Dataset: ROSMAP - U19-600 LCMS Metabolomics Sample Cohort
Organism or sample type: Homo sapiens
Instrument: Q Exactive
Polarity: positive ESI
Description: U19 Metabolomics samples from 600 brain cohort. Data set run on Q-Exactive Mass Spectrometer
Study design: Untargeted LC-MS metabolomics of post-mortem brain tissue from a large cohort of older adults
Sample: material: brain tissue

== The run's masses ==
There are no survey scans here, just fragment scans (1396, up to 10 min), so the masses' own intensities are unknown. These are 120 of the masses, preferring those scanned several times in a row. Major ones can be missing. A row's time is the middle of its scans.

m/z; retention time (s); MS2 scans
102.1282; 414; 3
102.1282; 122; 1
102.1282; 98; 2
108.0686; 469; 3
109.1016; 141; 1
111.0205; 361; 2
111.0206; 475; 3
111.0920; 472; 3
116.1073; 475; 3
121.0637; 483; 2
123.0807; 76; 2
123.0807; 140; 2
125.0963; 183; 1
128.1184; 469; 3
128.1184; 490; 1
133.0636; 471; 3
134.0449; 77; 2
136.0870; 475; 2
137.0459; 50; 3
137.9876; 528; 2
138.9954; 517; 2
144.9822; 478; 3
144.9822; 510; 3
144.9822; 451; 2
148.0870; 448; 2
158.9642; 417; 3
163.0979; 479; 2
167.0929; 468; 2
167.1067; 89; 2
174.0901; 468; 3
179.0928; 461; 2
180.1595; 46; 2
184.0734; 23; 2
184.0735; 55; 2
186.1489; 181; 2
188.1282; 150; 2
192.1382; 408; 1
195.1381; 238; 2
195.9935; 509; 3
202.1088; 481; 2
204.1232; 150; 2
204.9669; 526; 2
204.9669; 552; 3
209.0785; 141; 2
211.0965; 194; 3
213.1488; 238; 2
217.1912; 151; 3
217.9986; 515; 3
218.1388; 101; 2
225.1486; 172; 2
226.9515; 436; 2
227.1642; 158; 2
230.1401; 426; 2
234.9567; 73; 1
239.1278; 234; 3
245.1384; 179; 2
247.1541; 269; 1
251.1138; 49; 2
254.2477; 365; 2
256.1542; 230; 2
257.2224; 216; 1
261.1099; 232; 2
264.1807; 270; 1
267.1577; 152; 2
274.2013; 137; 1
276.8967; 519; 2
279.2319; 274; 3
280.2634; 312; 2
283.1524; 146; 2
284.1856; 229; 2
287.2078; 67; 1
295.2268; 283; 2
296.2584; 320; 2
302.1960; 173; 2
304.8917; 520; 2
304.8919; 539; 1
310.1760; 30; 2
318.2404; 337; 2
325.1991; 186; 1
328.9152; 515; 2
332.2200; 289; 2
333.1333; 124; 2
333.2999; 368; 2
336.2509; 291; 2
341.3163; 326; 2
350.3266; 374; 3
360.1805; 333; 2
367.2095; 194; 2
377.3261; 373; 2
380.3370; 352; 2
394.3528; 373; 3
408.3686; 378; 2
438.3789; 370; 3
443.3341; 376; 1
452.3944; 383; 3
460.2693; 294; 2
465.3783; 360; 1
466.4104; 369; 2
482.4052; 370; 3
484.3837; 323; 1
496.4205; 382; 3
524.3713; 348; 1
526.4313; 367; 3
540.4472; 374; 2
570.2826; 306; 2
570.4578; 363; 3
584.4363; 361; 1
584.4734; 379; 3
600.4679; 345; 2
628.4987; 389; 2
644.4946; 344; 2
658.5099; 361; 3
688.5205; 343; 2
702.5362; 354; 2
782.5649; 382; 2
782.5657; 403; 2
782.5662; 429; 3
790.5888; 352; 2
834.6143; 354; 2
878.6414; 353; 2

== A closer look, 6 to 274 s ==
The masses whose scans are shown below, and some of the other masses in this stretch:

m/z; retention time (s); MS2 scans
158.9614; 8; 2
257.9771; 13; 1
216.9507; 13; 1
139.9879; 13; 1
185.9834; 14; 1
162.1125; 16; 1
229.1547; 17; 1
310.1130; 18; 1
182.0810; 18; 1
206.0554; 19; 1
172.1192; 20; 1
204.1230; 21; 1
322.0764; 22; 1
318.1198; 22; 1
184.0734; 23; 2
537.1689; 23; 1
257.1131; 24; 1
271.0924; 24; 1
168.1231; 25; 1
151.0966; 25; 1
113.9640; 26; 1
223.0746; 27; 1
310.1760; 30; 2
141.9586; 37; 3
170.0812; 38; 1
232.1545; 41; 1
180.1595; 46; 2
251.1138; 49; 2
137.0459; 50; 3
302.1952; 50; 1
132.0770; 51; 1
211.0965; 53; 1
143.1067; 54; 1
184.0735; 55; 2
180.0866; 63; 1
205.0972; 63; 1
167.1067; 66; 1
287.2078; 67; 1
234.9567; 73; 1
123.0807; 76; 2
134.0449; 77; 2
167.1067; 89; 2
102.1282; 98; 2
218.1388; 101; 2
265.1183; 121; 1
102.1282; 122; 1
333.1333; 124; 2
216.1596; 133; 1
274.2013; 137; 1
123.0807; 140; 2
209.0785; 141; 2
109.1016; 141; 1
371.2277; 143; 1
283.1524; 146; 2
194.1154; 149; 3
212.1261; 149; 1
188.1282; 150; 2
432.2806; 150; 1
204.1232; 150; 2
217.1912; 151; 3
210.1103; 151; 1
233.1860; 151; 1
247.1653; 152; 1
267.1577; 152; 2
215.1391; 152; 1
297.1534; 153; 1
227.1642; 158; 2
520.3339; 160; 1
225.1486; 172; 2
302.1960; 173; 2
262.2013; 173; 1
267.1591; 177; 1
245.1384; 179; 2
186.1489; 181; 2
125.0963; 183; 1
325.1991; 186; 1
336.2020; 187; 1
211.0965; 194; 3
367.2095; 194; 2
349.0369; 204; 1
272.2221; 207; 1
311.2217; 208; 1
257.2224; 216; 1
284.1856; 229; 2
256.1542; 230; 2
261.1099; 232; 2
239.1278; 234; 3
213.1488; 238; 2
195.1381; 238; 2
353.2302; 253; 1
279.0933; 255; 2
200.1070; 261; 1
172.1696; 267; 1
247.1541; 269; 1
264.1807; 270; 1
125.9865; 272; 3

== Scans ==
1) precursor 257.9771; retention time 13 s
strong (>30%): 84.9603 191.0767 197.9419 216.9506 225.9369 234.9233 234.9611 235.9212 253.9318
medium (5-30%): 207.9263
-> Likely inorganic or metal-containing ion.

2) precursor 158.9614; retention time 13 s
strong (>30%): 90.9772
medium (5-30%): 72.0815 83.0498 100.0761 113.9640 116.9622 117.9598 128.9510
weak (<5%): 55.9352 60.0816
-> Likely salt cluster ion. This scan alone may not settle the call.

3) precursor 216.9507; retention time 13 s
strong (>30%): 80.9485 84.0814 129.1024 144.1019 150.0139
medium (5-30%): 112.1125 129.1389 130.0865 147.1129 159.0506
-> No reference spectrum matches. Formula: undetermined.

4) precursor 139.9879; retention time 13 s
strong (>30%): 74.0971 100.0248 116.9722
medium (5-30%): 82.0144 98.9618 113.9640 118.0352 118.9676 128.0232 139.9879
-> Likely inorganic or metal-containing ion.

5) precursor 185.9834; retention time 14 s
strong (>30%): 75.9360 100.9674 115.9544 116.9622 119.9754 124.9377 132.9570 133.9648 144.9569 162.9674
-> Likely inorganic or metal-containing ion.

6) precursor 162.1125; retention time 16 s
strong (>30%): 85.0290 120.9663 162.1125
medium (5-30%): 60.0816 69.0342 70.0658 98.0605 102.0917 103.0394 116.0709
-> The ion is C7H16NO3+.
Peak formulas, by exact mass:
  162.1125 precursor
  116.0709 C5H10NO2+ (loss of C2H6O)
  103.0394 C4H7O3+ (loss of C3H9N)
  102.0917 C5H12NO+ (loss of C2H4O2)
  98.0605 C5H8NO+
  85.0290 C4H5O2+
  70.0658 C4H8N+ (loss of C3H8O3)
  69.0342 C4H5O+
  60.0816 C3H10N+

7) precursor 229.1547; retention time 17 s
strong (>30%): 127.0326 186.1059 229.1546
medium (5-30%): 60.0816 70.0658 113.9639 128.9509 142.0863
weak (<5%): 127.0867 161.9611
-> Ion formula probably C11H21N2O3+. This scan alone may not settle the call.

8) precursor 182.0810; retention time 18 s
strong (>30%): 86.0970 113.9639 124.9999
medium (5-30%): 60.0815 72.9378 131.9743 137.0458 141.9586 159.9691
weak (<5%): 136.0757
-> The ion is C9H12NO3+. Some main peaks are unassigned, so the spectrum may be mixed.

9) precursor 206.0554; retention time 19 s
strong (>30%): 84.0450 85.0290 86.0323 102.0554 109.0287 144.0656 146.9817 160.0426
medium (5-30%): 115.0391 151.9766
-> Ion formula probably C5H14NNaO4P+. This scan alone may not settle the call.

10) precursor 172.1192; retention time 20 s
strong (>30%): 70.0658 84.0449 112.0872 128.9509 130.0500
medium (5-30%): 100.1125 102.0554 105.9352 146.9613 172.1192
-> Ion C6H14N5O+, likely [M+H]+ of C6H13N5O; structure open. This scan alone may not settle the call.
Peak formulas, by exact mass:
  172.1192 precursor
  112.0872 C5H10N3+ (loss of CH4N2O)
  84.0449 C4H6NO+ (loss of C2H8N4)
  70.0658 C4H8N+

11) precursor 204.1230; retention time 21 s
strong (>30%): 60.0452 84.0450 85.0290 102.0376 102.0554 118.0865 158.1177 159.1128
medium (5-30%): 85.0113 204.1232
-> Ion formula probably C9H18NO4+.
Peak formulas, by exact mass:
  204.1232 precursor
  158.1177 C8H16NO2+ (loss of CH2O2)
  118.0865 C5H12NO2+ (loss of C4H6O2)
  102.0554 C4H8NO2+
  85.0290 C4H5O2+
  84.0450 C4H6NO+
  60.0452 C2H6NO+

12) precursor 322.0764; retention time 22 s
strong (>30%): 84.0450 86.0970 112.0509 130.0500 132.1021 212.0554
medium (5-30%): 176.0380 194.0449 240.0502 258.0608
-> Ion C11H16NO10+, likely [M+H]+ of C11H15NO10; structure open. Class: Carboxylic acids and derivatives.
Chance of each structure for C11H15NO10 [M+H]+:
  O=C(O)CCC(NC(=O)CC(O)(CC(=O)O)C(=O)O)C(=O)O: 0.41
  O=C(O)CCC(NC(=O)C(O)(CC(=O)O)CC(=O)O)C(=O)O: 0.08
  something else: 0.51
Peak formulas, by exact mass:
  258.0608 C10H12NO7+ (loss of CH2O2 + H2O)
  240.0502 C10H10NO6+
  212.0554 C9H10NO5+
  194.0449 C9H8NO4+
  130.0500 C5H8NO3+
  86.0970 C5H12N+
  84.0450 C4H6NO+

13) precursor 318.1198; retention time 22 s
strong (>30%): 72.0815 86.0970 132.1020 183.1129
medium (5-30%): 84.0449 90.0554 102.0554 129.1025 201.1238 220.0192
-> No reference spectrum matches. Formula: undetermined. By mass alone: 132.1020 C6H14NO2+, 129.1025 C6H13N2O+, 102.0554 C4H8NO2+, 90.0554 C3H8NO2+, 86.0970 C5H12N+, 84.0449 C4H6NO+.

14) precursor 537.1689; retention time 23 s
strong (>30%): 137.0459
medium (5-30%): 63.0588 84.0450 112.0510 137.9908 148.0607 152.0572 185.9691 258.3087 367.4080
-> Ion formula probably C20H25N8O10+. This scan alone may not settle the call.
Chance of each structure for C10H12N4O5 [2M+H]+:
  Inosine, O=c1nc[nH]c2c1ncn2C1OC(CO)C(O)C1O: 0.17
  something else: 0.83
Peak formulas, by exact mass:
  152.0572 C5H6N5O+
  148.0607 C5H10NO4+
  137.0459 C5H5N4O+
  112.0510 C4H6N3O+
  84.0450 C4H6NO+

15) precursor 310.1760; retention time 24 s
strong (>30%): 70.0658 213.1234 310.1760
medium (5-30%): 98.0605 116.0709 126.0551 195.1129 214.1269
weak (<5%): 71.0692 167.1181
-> Likely Pro-Pro-Pro, O=C(O)C1CCCN1C(=O)C1CCCN1C(=O)C1CCCN1 or a close isomer (C15H23N3O4, [M+H]+). Class: Polypeptides.
Peak formulas, by exact mass:
  310.1760 precursor
  213.1234 C10H17N2O3+ (loss of C5H7NO)
  195.1129 C10H15N2O2+
  167.1181 C9H15N2O+
  126.0551 C6H8NO2+
  116.0709 C5H10NO2+
  98.0605 C5H8NO+
  70.0658 C4H8N+

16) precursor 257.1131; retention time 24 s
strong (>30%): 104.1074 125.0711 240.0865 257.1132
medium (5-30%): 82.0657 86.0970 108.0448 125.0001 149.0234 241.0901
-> [M+H]+ of C11H16N2O5; best candidate, uncertain: 1-(beta-Ribofuranosyl)-1,4-dihydronicotinamide, NC(=O)C1=CN(C2OC(CO)C(O)C2O)C=CC1.
Chance of each structure for C11H16N2O5 [M+H]+:
  1-(beta-Ribofuranosyl)-1,4-dihydronicotinamide, NC(=O)C1=CN(C2OC(CO)C(O)C2O)C=CC1: 0.53
  O=C(NC1OC(CO)C(O)C1O)C1=CN=CCC1: 0.04
  something else: 0.43
Peak formulas, by exact mass:
  257.1132 precursor
  240.0865 C11H14NO5+ (loss of NH3)
  149.0234 C8H5O3+
  125.0711 C6H9N2O+
  108.0448 C6H6NO+
  104.1074 C5H14NO+
  86.0970 C5H12N+
  82.0657 C5H8N+

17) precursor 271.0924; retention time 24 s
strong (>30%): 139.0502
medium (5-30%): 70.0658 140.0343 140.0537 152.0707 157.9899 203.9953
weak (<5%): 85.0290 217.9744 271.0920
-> Ion C11H15N2O6+, likely [M+H]+ of C11H14N2O6; structure open.
Chance of each structure for C11H14N2O6 [M+H]+:
  1 Beta-ribofuranosylpyridin-4-one 3-carboxamide, NC(=O)c1cn(C2OC(CO)C(O)C2O)ccc1=O: 0.13
  something else: 0.87
Peak formulas, by exact mass:
  271.0920 precursor
  152.0707 C8H10NO2+
  140.0343 C6H6NO3+
  139.0502 C6H7N2O2+
  85.0290 C4H5O2+
  70.0658 C4H8N+

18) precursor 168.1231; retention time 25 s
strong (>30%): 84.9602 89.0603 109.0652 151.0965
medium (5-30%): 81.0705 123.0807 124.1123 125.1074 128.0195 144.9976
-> Ion formula probably C6H18NO4+.

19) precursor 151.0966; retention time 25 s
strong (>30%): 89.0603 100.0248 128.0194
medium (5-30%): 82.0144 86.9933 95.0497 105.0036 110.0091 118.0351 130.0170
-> The ion is C6H15O4+. Possibly formed in the source. Some main peaks are unassigned, so the spectrum may be mixed.

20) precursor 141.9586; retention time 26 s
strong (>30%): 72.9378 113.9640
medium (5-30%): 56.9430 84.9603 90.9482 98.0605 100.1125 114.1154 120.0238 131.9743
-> Likely inorganic or metal-containing ion.

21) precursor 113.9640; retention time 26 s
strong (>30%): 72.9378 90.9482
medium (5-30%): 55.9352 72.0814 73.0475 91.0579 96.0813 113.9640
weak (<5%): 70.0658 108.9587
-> Reads as iron adduct ion (FeC2H4NO+).

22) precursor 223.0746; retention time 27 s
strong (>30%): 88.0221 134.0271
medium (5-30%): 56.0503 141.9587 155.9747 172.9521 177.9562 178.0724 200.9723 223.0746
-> [M+H]+ of C7H14N2O4S, probably Cystathionine, NC(CCSCC(N)C(=O)O)C(=O)O.
Chance of each structure for C7H14N2O4S [M+H]+:
  Cystathionine, NC(CCSCC(N)C(=O)O)C(=O)O: 0.76
  something else: 0.24
Peak formulas, by exact mass:
  223.0746 precursor
  134.0271 C4H8NO2S+ (loss of C3H7NO2)
  88.0221 C3H6NS+
  56.0503 C3H6N+

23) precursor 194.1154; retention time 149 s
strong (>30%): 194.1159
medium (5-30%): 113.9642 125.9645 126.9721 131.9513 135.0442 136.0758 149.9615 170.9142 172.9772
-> Likely inorganic or metal-containing ion. This scan alone may not settle the call.

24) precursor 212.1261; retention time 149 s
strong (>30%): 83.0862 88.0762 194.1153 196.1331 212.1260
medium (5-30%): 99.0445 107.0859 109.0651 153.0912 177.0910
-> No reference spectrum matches. Formula: undetermined. Losses from the precursor: H2O to 194.1153. By mass alone: 88.0762 C4H10NO+, 83.0862 C6H11+.

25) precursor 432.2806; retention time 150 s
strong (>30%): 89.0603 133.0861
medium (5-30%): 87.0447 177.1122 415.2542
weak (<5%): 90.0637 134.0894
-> [M+NH4]+ of C18H38O10, probably Nonaethylene glycol, OCCOCCOCCOCCOCCOCCOCCOCCOCCO. Class: Organooxygen compounds.
Chance of each structure for C18H38O10 [M+NH4]+:
  Nonaethylene glycol, OCCOCCOCCOCCOCCOCCOCCOCCOCCO: 0.88
  something else: 0.12
Peak formulas, by exact mass:
  415.2542 C18H39O10+ (loss of NH3)
  177.1122 C8H17O4+ (piece *CCOCCOCCOCCO)
  133.0861 C6H13O3+ (piece *CCOCCOCCO)
  89.0603 C4H9O2+ (piece *CCOCCO)
  87.0447 C4H7O2+

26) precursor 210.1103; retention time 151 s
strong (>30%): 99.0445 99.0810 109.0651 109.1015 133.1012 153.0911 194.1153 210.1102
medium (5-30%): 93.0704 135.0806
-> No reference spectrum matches. Formula: undetermined. By mass alone: 109.1015 C8H13+, 99.0810 C6H11O+, 99.0445 C5H7O2+.

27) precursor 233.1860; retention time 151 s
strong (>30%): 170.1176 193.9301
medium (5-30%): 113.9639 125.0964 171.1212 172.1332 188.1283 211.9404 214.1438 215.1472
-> Ion formula probably C11H25N2O3+. This ion alone may not settle the call.
Peak formulas, by exact mass:
  188.1283 C9H18NO3+ (loss of C2H7N)
  172.1332 C9H18NO2+ (loss of C2H7NO)
  170.1176 C9H16NO2+
  125.0964 C8H13O+

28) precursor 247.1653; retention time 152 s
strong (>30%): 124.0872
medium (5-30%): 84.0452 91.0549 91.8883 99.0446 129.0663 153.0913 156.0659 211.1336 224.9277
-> Ion formula probably C11H23N2O4+. This scan alone may not settle the call.

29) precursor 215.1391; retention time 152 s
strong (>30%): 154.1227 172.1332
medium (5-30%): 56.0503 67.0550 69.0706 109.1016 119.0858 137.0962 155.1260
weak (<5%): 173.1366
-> [M+H]+ of C10H18N2O3, probably Dethiobiotin, CC1NC(=O)NC1CCCCCC(=O)O.
Chance of each structure for C10H18N2O3 [M+H]+:
  Dethiobiotin, CC1NC(=O)NC1CCCCCC(=O)O: 0.78
  something else: 0.22
Peak formulas, by exact mass:
  172.1332 C9H18NO2+ (loss of HNCO)
  154.1227 C9H16NO+ (loss of CH3NO2)
  137.0962 C9H13O+ (loss of CH6N2O2)
  119.0858 C9H11+
  109.1016 C8H13+
  69.0706 C5H9+
  67.0550 C5H7+
  56.0503 C3H6N+

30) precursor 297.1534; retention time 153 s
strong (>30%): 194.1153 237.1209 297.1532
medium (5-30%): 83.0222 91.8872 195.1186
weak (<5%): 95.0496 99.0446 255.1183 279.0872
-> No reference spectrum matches. Tentative formulas, best first: C11H22N4NaO4+, score 0.10. By mass alone: 99.0446 C5H7O2+, 95.0496 C6H7O+.

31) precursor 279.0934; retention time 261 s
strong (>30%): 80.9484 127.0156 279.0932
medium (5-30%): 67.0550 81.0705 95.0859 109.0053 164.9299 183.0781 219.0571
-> Ion formula probably C18H16OP+. This scan alone may not settle the call. Some main peaks are unassigned, so the spectrum may be mixed.

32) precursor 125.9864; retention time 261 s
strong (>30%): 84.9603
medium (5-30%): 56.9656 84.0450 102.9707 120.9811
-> Reads as calcium adduct ion (CaC3H4NO2+).

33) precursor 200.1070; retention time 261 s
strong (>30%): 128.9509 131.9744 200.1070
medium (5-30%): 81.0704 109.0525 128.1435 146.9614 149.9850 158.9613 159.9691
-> Ion formula probably C13H14NO+. The call may need more than this one scan.

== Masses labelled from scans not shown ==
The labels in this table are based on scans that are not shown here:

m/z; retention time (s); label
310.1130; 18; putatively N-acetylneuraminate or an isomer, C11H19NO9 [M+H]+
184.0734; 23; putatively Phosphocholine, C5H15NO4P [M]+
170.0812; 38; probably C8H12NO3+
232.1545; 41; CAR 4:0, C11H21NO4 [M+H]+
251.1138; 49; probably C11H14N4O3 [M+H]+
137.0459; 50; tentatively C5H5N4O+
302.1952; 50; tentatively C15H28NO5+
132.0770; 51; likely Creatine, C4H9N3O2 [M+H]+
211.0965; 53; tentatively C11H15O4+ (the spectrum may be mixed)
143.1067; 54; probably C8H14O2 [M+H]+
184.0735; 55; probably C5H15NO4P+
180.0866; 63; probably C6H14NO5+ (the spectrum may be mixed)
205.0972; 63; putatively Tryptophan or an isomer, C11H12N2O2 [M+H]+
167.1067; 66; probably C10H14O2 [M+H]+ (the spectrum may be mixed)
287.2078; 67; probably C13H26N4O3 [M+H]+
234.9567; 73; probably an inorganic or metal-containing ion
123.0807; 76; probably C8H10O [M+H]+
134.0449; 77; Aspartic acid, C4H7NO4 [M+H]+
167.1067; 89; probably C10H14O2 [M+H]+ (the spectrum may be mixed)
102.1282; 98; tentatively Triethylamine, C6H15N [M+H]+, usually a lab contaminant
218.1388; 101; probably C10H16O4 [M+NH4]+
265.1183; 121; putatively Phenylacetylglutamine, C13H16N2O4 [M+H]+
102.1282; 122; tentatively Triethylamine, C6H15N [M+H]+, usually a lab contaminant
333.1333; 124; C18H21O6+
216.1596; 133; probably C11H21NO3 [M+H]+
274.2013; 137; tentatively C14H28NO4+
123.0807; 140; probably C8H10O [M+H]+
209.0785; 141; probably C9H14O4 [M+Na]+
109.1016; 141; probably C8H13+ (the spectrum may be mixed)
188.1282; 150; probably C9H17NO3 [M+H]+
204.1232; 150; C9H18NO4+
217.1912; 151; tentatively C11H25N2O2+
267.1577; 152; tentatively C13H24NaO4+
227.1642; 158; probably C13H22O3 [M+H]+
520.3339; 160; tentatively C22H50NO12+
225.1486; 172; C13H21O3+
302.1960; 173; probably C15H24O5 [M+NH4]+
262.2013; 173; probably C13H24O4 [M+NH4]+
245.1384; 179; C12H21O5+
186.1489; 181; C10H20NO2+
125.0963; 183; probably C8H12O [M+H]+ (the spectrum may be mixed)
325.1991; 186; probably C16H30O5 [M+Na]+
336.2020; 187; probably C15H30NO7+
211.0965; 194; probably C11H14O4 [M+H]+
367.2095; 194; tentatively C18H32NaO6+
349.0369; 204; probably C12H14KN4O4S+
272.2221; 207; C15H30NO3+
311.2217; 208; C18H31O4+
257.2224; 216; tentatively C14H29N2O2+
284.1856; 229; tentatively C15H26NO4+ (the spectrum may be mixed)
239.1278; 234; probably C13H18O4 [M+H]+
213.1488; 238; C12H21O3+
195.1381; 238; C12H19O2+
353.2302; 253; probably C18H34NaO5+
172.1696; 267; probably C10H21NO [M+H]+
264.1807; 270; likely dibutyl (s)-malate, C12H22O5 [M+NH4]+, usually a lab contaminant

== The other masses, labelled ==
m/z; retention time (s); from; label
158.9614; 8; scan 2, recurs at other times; probably a salt cluster ion (perhaps background, or a peak's tail)
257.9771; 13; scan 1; probably an inorganic or metal-containing ion
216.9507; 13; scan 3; unknown
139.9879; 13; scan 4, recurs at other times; probably an inorganic or metal-containing ion (perhaps background, or a peak's tail)
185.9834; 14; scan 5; probably an inorganic or metal-containing ion
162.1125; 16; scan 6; C7H16NO3+
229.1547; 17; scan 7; tentatively C11H21N2O3+
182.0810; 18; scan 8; probably C9H12NO3+ (the spectrum may be mixed)
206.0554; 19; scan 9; tentatively C5H14NNaO4P+
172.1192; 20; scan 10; probably C6H13N5O [M+H]+
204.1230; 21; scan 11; tentatively C9H18NO4+
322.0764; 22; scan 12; probably C11H15NO10 [M+H]+
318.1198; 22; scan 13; unknown
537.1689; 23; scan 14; tentatively C20H25N8O10+
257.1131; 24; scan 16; tentatively 1-(beta-Ribofuranosyl)-1,4-dihydronicotinamide, C11H16N2O5 [M+H]+
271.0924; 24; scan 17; probably C11H14N2O6 [M+H]+
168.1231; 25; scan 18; tentatively C6H18NO4+
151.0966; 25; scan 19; probably C6H15O4+ (the spectrum may be mixed)
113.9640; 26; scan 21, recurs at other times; probably an iron adduct ion (perhaps background, or a peak's tail)
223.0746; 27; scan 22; likely Cystathionine, C7H14N2O4S [M+H]+
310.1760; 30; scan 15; likely Pro-Pro-Pro or an isomer, C15H23N3O4 [M+H]+
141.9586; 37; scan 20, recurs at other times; probably an inorganic or metal-containing ion (perhaps background, or a peak's tail)
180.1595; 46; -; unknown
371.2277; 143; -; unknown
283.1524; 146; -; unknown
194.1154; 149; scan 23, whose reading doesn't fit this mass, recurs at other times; unknown (perhaps background, or a peak's tail)
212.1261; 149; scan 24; unknown
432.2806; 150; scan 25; likely Nonaethylene glycol, C18H38O10 [M+NH4]+, usually a lab contaminant
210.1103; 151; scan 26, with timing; probably [M+Na]+ of the molecule that gives 188.1282 (C9H17NO3)
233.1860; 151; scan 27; tentatively C11H25N2O3+
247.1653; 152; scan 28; tentatively C11H23N2O4+
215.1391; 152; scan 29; likely Dethiobiotin, C10H18N2O3 [M+H]+
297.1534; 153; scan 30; unknown
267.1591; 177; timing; probably [M+H-H2O]+ of the molecule that gives 302.1960 (C15H24O5)
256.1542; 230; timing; probably [M+NH4]+ of the molecule that gives 239.1278 (C13H18O4)
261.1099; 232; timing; probably [M+Na]+ of the molecule that gives 239.1278 (C13H18O4)
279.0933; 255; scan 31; tentatively C18H16OP+ (the spectrum may be mixed)
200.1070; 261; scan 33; tentatively C13H14NO+
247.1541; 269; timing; probably [M+H]+ of the molecule that gives 264.1807 (likely dibutyl (s)-malate), usually a lab contaminant
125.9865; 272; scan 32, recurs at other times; probably a calcium adduct ion (perhaps background, or a peak's tail)

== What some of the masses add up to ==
- At 150 s, 2 masses probably come from one molecule, C9H17NO3: 188.1282 [M+H]+ and 210.1103 [M+Na]+.
- At 173 s, 2 masses probably come from one molecule, C15H24O5: 302.1960 [M+NH4]+ and 267.1591 [M+H-H2O]+.
- At 234 s, 3 masses probably come from one molecule, C13H18O4: 239.1278 [M+H]+, 261.1099 [M+Na]+ and 256.1542 [M+NH4]+.
- At 270 s, 2 masses probably come from one molecule, likely dibutyl (s)-malate (C12H22O5), usually a lab contaminant: 264.1807 [M+NH4]+ and 247.1541 [M+H]+.